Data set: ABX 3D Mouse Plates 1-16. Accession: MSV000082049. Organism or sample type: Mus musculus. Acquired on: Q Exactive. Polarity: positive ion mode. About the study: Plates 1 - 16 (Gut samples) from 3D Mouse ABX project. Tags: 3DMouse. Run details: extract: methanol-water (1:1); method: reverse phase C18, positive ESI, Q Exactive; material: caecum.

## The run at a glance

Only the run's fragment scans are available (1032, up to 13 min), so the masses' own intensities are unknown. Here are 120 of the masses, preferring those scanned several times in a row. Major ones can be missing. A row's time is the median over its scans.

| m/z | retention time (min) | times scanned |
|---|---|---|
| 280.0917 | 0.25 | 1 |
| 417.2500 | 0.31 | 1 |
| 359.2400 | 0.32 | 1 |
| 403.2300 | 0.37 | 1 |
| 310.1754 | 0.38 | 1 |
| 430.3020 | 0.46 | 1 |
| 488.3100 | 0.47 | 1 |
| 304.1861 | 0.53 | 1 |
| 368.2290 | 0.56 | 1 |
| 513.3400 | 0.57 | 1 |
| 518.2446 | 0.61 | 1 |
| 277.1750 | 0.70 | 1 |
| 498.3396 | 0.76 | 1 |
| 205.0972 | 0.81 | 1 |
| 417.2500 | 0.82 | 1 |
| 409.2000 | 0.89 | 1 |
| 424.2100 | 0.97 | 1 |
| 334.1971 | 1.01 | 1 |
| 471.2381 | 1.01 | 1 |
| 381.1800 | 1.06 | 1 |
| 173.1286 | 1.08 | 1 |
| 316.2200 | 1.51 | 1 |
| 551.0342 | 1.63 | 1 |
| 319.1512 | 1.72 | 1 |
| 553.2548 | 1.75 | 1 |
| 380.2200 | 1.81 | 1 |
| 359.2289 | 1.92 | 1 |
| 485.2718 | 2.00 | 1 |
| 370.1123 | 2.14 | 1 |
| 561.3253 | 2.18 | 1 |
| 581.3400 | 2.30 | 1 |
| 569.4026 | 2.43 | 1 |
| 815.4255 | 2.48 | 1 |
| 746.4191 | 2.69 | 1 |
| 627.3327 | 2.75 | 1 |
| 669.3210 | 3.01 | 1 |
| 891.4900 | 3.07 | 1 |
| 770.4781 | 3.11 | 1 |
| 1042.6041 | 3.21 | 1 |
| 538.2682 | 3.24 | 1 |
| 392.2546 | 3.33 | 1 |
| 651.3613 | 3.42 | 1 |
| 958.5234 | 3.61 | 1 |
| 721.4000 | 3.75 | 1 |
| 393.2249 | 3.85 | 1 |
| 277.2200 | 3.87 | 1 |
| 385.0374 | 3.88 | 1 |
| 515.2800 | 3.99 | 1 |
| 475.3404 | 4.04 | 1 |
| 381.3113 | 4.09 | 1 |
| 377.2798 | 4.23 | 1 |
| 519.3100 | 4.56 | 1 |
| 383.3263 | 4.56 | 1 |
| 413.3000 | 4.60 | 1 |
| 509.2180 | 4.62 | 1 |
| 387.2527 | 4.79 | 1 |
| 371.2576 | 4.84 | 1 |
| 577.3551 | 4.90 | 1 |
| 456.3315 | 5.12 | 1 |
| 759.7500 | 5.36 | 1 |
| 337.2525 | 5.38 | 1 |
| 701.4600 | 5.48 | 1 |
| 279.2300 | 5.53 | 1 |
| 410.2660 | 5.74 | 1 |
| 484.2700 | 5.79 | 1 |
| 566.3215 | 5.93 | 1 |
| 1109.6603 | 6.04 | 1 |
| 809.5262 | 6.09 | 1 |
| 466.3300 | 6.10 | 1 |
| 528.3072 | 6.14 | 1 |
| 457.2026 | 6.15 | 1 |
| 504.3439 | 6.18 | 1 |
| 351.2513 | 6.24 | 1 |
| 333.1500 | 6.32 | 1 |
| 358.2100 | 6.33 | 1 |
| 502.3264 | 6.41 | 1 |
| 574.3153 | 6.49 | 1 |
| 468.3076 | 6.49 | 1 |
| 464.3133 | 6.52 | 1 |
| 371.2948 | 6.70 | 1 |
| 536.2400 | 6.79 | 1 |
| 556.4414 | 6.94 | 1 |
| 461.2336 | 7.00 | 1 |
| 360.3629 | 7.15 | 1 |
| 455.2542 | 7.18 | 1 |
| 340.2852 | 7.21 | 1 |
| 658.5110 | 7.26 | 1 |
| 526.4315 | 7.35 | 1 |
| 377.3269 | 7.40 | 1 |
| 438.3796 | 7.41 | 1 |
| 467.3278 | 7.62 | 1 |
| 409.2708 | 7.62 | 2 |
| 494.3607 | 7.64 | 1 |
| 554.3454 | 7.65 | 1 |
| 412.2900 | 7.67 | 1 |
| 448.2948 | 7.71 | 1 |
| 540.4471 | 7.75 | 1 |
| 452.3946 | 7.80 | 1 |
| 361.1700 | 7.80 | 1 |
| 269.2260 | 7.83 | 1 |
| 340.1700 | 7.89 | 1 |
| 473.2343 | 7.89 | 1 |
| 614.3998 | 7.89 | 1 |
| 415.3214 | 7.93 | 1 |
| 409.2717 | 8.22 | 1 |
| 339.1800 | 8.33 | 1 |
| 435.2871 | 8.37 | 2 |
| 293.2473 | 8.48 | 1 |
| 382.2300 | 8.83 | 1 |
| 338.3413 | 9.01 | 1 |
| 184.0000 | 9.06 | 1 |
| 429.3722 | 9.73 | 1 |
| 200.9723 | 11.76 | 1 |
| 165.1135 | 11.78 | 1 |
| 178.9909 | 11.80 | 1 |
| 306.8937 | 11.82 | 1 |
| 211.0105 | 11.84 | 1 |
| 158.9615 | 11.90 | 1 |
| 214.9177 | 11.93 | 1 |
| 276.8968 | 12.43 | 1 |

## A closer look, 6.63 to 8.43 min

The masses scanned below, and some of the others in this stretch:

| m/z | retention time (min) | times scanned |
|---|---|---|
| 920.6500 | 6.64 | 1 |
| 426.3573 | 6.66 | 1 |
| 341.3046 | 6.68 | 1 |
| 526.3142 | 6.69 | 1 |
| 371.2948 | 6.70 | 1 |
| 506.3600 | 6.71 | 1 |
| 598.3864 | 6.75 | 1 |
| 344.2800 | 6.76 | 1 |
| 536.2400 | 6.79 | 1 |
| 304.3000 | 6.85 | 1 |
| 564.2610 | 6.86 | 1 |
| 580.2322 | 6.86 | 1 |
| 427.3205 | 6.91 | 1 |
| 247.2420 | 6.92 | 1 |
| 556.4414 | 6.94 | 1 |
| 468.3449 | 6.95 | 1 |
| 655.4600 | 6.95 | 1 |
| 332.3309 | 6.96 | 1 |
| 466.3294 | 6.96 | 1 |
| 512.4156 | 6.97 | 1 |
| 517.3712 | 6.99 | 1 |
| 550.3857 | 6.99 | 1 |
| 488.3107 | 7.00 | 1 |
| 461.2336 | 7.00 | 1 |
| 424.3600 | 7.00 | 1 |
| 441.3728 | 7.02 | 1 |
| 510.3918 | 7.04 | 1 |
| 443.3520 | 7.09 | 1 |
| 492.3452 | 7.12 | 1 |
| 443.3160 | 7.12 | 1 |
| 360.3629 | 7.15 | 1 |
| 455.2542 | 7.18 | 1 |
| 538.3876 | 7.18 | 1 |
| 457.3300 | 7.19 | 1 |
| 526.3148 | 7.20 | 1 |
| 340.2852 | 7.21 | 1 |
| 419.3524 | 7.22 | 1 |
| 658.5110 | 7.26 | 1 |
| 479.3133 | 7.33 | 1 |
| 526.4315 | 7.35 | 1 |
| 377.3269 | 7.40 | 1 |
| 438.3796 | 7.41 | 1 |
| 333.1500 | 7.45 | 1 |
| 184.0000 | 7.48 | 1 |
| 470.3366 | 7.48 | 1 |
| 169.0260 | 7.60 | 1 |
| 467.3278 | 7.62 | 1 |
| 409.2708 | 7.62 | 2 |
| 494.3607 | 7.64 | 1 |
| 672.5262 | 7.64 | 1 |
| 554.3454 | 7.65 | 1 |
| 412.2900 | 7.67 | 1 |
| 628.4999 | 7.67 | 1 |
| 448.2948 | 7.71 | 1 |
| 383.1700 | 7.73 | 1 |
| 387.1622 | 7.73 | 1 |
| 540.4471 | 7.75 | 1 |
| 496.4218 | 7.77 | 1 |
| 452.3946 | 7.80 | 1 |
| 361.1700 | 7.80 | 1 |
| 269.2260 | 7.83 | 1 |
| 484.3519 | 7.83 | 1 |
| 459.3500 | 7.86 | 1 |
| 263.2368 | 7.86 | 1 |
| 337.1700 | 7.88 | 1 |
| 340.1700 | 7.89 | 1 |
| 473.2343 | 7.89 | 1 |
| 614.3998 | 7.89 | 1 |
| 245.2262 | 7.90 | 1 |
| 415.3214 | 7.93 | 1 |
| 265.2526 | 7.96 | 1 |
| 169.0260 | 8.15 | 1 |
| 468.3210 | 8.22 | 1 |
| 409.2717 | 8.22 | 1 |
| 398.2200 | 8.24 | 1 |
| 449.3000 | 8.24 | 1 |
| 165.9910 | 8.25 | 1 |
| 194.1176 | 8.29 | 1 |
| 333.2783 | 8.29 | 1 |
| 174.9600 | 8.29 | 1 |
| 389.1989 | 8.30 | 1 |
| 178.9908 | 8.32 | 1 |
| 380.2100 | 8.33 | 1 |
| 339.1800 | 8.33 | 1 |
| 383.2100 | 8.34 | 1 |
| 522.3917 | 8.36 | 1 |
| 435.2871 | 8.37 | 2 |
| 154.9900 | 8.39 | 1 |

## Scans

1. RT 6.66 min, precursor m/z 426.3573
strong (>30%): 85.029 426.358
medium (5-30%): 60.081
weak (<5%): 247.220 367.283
[M+H]+ of CAR 18:1, C25H47NO4 (rule-based lipid annotation). Double-bond position and branching are not determined.
Annotated peaks: 426.358 = C25H48NO4+ (precursor); 85.029 = C4H5O2+; 60.081 = C3H10N+

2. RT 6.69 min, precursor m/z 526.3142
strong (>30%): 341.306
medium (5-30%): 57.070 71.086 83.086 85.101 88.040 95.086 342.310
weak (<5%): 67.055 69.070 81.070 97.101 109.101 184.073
Composition C24H49NO9P+; not identified further. Class: Glycerophospholipids.
Annotated peaks: 341.306 = C21H41O3+; 109.101 = C8H13+; 95.086 = C7H11+; 88.040 = C3H6NO2+; 85.101 = C6H13+; 83.086 = C6H11+; 81.070 = C6H9+; 71.086 = C5H11+; 69.070 = C5H9+; 57.070 = C4H9+

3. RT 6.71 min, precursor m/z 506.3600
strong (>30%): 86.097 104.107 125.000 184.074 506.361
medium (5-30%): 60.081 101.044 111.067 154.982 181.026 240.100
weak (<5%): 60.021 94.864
[M+H]+ of LPC O-18:2, C26H52NO6P.
Annotated peaks: 506.361 = C26H53NO6P+ (precursor); 240.100 = C8H19NO5P+; 184.074 = C5H15NO4P+; 181.026 = C5H10O5P+; 125.000 = C2H6O4P+; 104.107 = C5H14NO+; 86.097 = C5H12N+; 60.081 = C3H10N+

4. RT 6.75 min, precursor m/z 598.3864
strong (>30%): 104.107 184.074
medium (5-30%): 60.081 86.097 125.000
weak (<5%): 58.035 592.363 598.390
Lipid: LPC 24:5 (C32H56NO7P, [M+H]+). The chain is known only by its carbons and double bonds.
Annotated peaks: 598.390 = C32H57NO7P+ (precursor); 184.074 = C5H15NO4P+; 125.000 = C2H6O4P+; 104.107 = C5H14NO+; 86.097 = C5H12N+; 60.081 = C3H10N+

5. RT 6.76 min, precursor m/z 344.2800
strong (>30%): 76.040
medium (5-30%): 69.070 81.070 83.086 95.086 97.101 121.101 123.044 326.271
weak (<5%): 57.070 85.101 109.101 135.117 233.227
Composition C19H38NO4+; not identified further. Class: Carboxylic acids and derivatives.
Annotated peaks: 135.117 = C10H15+; 123.044 = C7H7O2+; 121.101 = C9H13+; 109.101 = C8H13+; 97.101 = C7H13+; 95.086 = C7H11+; 83.086 = C6H11+; 81.070 = C6H9+; 76.040 = C2H6NO2+; 69.070 = C5H9+; 57.070 = C4H9+

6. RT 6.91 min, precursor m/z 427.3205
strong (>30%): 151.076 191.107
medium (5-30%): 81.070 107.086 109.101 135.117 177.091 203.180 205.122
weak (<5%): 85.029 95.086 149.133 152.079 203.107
Composition C28H43O3+; not identified further. Class: Prenol lipids.
Annotated peaks: 205.122 = C13H17O2+; 203.180 = C15H23+; 191.107 = C12H15O2+; 177.091 = C11H13O2+; 151.076 = C9H11O2+; 135.117 = C10H15+; 109.101 = C8H13+; 107.086 = C8H11+; 81.070 = C6H9+
Candidates for C28H42O3 [M+H]+, with the chance of each: 13% 13'-Hydroxy-gamma-tocotrienol, CC(=CCCC(C)=CCCC(C)=CCCC1(C)CCc2cc(O)c(C)c(C)c2O1)CO; 3% CC(=CCCC1(C)CCc2cc(O)c(C)c(C)c2O1)CCC=C(C)CCC(=O)C(C)C (in silico); 84% none of these

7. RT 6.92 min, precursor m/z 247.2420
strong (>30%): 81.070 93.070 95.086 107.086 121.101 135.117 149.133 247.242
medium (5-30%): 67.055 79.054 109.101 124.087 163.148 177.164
Composition C18H31+; not identified further.
Annotated peaks: 247.242 = C18H31+ (precursor); 177.164 = C13H21+ (loss of C5H10); 163.148 = C12H19+ (loss of C6H12); 149.133 = C11H17+ (loss of C7H14); 135.117 = C10H15+; 121.101 = C9H13+; 109.101 = C8H13+; 107.086 = C8H11+; 95.086 = C7H11+; 93.070 = C7H9+; 81.070 = C6H9+; 79.054 = C6H7+; 67.055 = C5H7+

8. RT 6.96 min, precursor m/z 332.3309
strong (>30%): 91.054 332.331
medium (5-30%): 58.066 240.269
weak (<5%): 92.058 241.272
[M]+ of C23H42N: Benzyl-dimethyl-tetradecylammonium, CCCCCCCCCCCCCC[N+](C)(C)Cc1ccccc1, or an isomer much like it. Class: Benzene and substituted derivatives.
Annotated peaks: 332.331 = C23H42N+ (precursor); 240.269 = C16H34N+ (loss of C7H8); 91.054 = C7H7+; 58.066 = C3H8N+

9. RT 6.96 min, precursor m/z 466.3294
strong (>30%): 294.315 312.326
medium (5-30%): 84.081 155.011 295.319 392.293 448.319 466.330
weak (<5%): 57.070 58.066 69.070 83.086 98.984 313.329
Likely formula C23H48NO6P ([M+H]+, ion C23H49NO6P+). Class: Glycerophospholipids.
Annotated peaks: 466.330 = C23H49NO6P+ (precursor); 448.319 = C23H47NO5P+ (loss of H2O); 392.293 = C20H43NO4P+ (loss of C3H6O2); 312.326 = C20H42NO+; 294.315 = C20H40N+; 155.011 = C3H8O5P+; 84.081 = C5H10N+

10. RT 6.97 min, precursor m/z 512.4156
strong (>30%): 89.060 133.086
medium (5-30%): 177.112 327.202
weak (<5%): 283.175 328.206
Likely formula C26H54O8 ([M+NH4]+, ion C26H58NO8+). Class: Organooxygen compounds.
Annotated peaks: 327.202 = C14H31O8+; 177.112 = C8H17O4+; 133.086 = C6H13O3+; 89.060 = C4H9O2+

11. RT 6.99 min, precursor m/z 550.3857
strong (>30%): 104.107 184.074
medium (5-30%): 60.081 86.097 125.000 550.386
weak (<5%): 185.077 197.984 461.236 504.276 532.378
Fragments are those of a lysophosphatidylcholine. Mass fits LPC 20:1, C28H56NO7P, as [M+H]+. Double-bond position and branching are not determined.
Annotated peaks: 550.386 = C28H57NO7P+ (precursor); 184.074 = C5H15NO4P+; 125.000 = C2H6O4P+; 104.107 = C5H14NO+; 86.097 = C5H12N+; 60.081 = C3H10N+

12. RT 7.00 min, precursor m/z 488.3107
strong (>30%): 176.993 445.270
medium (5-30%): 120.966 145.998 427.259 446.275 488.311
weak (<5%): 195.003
Comes out with scan 9, and together they fit one molecule, C23H48NO6P, as [M+H]+ there and [M+Na]+ here. Likely the lipid LPE O-18:1 (C23H48NO6P, [M+Na]+).
Annotated peaks: 488.311 = C23H48NNaO6P+ (precursor); 445.270 = C21H43NaO6P+ (loss of C2H5N); 427.259 = C21H41NaO5P+ (loss of C2H7NO); 195.003 = C3H9NaO6P+; 176.993 = C3H7NaO5P+; 145.998 = C2H6NNaO3P+

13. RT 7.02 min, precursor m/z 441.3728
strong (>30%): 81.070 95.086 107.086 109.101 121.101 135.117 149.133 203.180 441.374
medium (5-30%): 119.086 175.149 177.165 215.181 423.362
Composition C30H49O2+; not identified further. Class: Prenol lipids.
Annotated peaks: 441.374 = C30H49O2+ (precursor); 423.362 = C30H47O+ (loss of H2O); 203.180 = C15H23+; 177.165 = C13H21+; 175.149 = C13H19+; 149.133 = C11H17+; 135.117 = C10H15+; 121.101 = C9H13+; 119.086 = C9H11+; 109.101 = C8H13+; 107.086 = C8H11+; 95.086 = C7H11+; 81.070 = C6H9+

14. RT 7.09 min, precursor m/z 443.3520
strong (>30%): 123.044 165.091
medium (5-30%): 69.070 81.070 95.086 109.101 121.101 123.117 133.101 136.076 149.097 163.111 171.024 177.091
Tentative composition C29H47O3+.
Annotated peaks: 177.091 = C11H13O2+; 165.091 = C10H13O2+; 163.111 = C11H15O+; 149.097 = C10H13O+; 133.101 = C10H13+; 123.117 = C9H15+; 123.044 = C7H7O2+; 121.101 = C9H13+; 109.101 = C8H13+; 95.086 = C7H11+; 81.070 = C6H9+; 69.070 = C5H9+

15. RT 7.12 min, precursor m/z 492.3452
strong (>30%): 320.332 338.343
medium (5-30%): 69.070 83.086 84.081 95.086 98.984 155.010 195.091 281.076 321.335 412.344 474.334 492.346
[M+H]+ of LPE O-20:2, C25H50NO6P.
Annotated peaks: 492.346 = C25H51NO6P+ (precursor); 474.334 = C25H49NO5P+ (loss of H2O); 338.343 = C22H44NO+; 320.332 = C22H42N+; 155.010 = C3H8O5P+; 98.984 = H4O4P+; 95.086 = C7H11+; 84.081 = C5H10N+; 83.086 = C6H11+; 69.070 = C5H9+

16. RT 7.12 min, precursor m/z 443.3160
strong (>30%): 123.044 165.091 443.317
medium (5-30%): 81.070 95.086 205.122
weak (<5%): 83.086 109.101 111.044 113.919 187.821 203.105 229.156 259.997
Likely formula C28H42O4 ([M+H]+, ion C28H43O4+). Class: Phenols.
Annotated peaks: 443.317 = C28H43O4+ (precursor); 205.122 = C13H17O2+; 165.091 = C10H13O2+; 123.044 = C7H7O2+; 111.044 = C6H7O2+; 109.101 = C8H13+; 95.086 = C7H11+; 83.086 = C6H11+; 81.070 = C6H9+
Candidates for C28H42O4 [M+H]+, with the chance of each: 20% 5-[16-(3,5-dihydroxyphenyl)hexadecyl]benzene-1,3-diol, Oc1cc(O)cc(CCCCCCCCCCCCCCCCc2cc(O)cc(O)c2)c1 (in silico); 80% none of these

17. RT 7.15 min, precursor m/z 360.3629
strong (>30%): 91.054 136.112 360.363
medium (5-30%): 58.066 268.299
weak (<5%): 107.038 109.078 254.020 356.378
Composition C25H46N+; not identified further.
Annotated peaks: 360.363 = C25H46N+ (precursor); 268.299 = C18H38N+ (loss of C7H8); 136.112 = C9H14N+; 91.054 = C7H7+; 58.066 = C3H8N+

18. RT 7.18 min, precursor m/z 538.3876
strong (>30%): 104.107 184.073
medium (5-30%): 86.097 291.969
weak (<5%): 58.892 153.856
lysophosphatidylcholine; LPC 19:0; C27H56NO7P; [M+H]+. The spectrum gives chain length, not branching or attachment site.
Annotated peaks: 184.073 = C5H15NO4P+; 104.107 = C5H14NO+; 86.097 = C5H12N+

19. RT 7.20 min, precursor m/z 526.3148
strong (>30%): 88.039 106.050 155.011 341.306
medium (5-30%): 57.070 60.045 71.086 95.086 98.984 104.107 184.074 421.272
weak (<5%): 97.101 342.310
[M+H]+ of C24H48NO9P. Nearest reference: LPS 18:0; the fit is partial. Branching and the place of the chain on the backbone are not determined. Compound class: lysophosphatidylserine.
Annotated peaks: 421.272 = C21H42O6P+; 341.306 = C21H41O3+; 184.074 = C5H15NO4P+; 155.011 = C3H8O5P+; 106.050 = C3H8NO3+; 104.107 = C5H14NO+; 98.984 = H4O4P+; 97.101 = C7H13+; 95.086 = C7H11+

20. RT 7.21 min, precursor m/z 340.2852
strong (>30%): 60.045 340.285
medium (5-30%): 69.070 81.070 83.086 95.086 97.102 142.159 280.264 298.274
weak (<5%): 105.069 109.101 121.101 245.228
Composition C20H38NO3+; not identified further.
Annotated peaks: 340.285 = C20H38NO3+ (precursor); 298.274 = C18H36NO2+ (loss of C2H2O); 280.264 = C18H34NO+ (loss of C2H4O2); 142.159 = C9H20N+; 121.101 = C9H13+; 109.101 = C8H13+; 105.069 = C8H9+; 97.102 = C7H13+; 95.086 = C7H11+; 83.086 = C6H11+; 81.070 = C6H9+; 69.070 = C5H9+; 60.045 = C2H6NO+

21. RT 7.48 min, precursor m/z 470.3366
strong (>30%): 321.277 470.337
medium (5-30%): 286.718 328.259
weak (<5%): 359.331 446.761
Tentative formulas, best first: C28H44N3O3+ 0.16.

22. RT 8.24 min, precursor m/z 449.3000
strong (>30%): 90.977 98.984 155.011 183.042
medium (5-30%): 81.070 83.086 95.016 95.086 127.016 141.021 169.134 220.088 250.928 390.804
Low-mass fragments fit 169.134 C9H17N2O+, 95.086 C7H11+, 83.086 C6H11+, 81.070 C6H9+.

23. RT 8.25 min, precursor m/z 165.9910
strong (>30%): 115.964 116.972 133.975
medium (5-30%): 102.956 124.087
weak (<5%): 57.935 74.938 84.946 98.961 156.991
Reads as inorganic or metal-containing ion.

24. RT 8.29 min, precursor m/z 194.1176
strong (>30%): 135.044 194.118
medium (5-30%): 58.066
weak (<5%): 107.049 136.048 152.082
Tentatively (4-carboxyphenyl)methyl-trimethylazanium, C[N+](C)(C)Cc1ccc(C(=O)O)cc1 (C11H16NO2, [M]+).
Annotated peaks: 194.118 = C11H16NO2+ (precursor); 135.044 = C8H7O2+ (loss of C3H9N); 107.049 = C7H7O+ (loss of C4H9NO); 58.066 = C3H8N+
Candidates for C11H16NO2 [M]+, with the chance of each: 58% (4-carboxyphenyl)methyl-trimethylazanium, C[N+](C)(C)Cc1ccc(C(=O)O)cc1; 6% (3-carboxyphenyl)methyl-trimethylazanium, C[N+](C)(C)Cc1cccc(C(=O)O)c1; 36% none of these

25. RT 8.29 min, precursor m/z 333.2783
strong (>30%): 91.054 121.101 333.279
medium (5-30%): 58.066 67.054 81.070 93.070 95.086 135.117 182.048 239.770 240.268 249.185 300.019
A weak lead: FA 22:4, C22H36O2, [M+H]+.
Annotated peaks: 333.279 = C22H37O2+ (precursor); 249.185 = C16H25O2+ (loss of C6H12); 135.117 = C10H15+; 121.101 = C9H13+; 95.086 = C7H11+; 93.070 = C7H9+; 91.054 = C7H7+; 81.070 = C6H9+; 67.054 = C5H7+

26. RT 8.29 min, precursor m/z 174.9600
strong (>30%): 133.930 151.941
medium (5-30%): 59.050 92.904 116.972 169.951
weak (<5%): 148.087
Reads as inorganic or metal-containing ion.

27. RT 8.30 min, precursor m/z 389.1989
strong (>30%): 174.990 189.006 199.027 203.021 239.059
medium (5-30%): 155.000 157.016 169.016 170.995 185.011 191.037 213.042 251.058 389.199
Reads as metal adduct ion.

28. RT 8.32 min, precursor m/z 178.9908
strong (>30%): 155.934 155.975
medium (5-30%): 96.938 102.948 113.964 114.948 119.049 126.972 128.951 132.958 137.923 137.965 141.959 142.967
Reads as inorganic or metal-containing ion.

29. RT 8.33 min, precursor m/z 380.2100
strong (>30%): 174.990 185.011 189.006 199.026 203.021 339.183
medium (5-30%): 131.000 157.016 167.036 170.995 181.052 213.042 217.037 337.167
Reads as metal adduct ion.

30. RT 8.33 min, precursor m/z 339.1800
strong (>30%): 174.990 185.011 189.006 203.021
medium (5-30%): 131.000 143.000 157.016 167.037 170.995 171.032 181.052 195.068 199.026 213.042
Reads as metal adduct ion.

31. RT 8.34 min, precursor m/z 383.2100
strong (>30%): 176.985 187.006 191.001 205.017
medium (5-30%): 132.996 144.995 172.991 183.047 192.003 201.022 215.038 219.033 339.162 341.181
Tentative formulas, best first: C17H35O7S+ 0.44.

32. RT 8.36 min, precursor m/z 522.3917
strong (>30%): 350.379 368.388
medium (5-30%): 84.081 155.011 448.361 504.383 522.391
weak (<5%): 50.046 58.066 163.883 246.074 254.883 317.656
A weak lead: LPE O-22:1, C27H56NO6P, [M+H]+.
Annotated peaks: 522.391 = C27H57NO6P+ (precursor); 504.383 = C27H55NO5P+ (loss of H2O); 368.388 = C24H50NO+; 350.379 = C24H48N+; 155.011 = C3H8O5P+; 84.081 = C5H10N+

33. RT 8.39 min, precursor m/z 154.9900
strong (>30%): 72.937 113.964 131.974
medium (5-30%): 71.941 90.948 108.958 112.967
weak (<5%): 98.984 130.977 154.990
Reads as inorganic or metal-containing ion.

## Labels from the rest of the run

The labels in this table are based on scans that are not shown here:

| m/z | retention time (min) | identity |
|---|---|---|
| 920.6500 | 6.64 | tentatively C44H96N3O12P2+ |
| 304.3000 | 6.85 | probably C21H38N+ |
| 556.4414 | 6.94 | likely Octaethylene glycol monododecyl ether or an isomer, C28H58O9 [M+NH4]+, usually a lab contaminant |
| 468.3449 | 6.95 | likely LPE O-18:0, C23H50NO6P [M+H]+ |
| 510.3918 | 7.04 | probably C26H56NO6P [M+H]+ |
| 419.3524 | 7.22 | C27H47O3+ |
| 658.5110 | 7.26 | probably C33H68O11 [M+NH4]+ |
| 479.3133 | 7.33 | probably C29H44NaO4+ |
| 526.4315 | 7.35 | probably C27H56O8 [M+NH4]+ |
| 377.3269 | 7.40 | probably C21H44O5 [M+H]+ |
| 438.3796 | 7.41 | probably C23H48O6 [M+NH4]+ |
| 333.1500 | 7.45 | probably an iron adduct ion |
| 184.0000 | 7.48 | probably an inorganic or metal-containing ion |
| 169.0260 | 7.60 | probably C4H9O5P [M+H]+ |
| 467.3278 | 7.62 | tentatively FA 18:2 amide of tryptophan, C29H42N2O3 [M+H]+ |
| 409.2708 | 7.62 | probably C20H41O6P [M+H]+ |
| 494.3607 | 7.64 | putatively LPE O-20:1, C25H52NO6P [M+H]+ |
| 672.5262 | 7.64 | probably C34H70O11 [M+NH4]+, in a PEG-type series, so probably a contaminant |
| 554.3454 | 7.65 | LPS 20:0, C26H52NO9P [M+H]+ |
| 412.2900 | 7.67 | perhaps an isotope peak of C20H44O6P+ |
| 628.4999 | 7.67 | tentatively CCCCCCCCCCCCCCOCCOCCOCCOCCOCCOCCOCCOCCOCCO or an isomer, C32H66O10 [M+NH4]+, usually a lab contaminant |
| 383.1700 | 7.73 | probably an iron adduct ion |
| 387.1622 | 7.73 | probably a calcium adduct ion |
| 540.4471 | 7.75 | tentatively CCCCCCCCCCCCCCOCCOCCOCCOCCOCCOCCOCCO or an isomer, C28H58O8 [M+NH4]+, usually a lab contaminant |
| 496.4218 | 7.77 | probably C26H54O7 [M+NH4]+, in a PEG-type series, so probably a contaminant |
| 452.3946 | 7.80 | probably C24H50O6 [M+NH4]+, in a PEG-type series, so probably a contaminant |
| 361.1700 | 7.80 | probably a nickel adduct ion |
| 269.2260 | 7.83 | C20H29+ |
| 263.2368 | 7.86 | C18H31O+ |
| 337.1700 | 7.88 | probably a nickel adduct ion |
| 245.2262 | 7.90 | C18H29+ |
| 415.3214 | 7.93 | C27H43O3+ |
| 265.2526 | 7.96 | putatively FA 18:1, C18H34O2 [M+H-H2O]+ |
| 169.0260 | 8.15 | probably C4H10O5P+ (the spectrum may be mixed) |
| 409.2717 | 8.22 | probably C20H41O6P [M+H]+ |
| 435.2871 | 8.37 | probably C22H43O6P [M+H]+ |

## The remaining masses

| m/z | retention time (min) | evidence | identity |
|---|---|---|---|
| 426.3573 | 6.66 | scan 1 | CAR 18:1, C25H47NO4 [M+H]+ |
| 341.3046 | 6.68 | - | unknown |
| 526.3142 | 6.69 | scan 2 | C24H49NO9P+ |
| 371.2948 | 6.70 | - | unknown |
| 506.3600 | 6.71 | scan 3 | LPC O-18:2, C26H52NO6P [M+H]+ |
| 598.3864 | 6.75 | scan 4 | LPC 24:5, C32H56NO7P [M+H]+ |
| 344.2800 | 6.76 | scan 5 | C19H38NO4+ |
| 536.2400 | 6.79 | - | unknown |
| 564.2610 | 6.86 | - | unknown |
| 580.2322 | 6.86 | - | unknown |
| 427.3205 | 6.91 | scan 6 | C28H43O3+ |
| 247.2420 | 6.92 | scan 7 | C18H31+ |
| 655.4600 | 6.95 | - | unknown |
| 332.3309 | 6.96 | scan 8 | Benzyl-dimethyl-tetradecylammonium or an isomer, C23H42N [M]+, usually a lab contaminant |
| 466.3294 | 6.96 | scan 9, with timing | probably [M+H]+ of the molecule that gives 488.3107 (likely LPE O-18:1) |
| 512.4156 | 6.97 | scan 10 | probably C26H54O8 [M+NH4]+ |
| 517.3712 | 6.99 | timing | probably [M+Na]+ of the molecule that gives 512.4156 (C26H54O8) |
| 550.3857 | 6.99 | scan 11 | LPC 20:1, C28H56NO7P [M+H]+ |
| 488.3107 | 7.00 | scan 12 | likely LPE O-18:1, C23H48NO6P [M+Na]+ |
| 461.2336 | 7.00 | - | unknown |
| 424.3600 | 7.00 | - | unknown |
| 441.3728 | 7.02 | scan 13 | C30H49O2+ |
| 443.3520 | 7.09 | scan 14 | tentatively C29H47O3+ |
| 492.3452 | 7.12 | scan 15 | LPE O-20:2, C25H50NO6P [M+H]+ |
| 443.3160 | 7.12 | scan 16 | probably C28H42O4 [M+H]+ |
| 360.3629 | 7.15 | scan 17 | C25H46N+ |
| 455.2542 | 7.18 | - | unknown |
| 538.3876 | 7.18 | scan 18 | LPC 19:0, C27H56NO7P [M+H]+ |
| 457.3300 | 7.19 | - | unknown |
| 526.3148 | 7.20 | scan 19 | tentatively LPS 18:0 or an isomer, C24H48NO9P [M+H]+ |
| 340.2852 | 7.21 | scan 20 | C20H38NO3+ |
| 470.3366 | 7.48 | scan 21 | unknown |
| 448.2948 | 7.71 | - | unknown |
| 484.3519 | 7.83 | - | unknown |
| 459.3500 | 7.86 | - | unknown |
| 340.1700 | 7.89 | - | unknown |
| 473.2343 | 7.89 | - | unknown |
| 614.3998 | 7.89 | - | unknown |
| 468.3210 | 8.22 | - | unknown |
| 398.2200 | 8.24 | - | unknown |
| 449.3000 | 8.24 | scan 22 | unknown |
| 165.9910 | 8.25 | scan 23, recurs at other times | probably an inorganic or metal-containing ion (perhaps background, or a peak's tail) |
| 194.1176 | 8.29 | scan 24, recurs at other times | tentatively (4-carboxyphenyl)methyl-trimethylazanium, C11H16NO2 [M]+, usually a lab contaminant (perhaps background, or a peak's tail) |
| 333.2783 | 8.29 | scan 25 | tentatively FA 22:4, C22H36O2 [M+H]+ |
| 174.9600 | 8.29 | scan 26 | probably an inorganic or metal-containing ion |
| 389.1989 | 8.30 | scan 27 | probably a metal adduct ion |
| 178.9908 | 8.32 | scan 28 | probably an inorganic or metal-containing ion |
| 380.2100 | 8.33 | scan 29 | probably a metal adduct ion |
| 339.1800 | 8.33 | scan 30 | probably a metal adduct ion |
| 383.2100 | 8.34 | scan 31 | unknown |
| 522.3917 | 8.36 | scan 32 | tentatively LPE O-22:1, C27H56NO6P [M+H]+ |
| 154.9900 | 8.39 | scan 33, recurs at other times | probably an inorganic or metal-containing ion (perhaps background, or a peak's tail) |

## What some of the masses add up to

- At 6.97 min, 2 masses probably come from one molecule, C26H54O8: 512.4156 [M+NH4]+ and 517.3712 [M+Na]+.
- At 7.00 min, 2 masses probably come from one molecule, likely LPE O-18:1 (C23H48NO6P): 488.3107 [M+Na]+ and 466.3294 [M+H]+.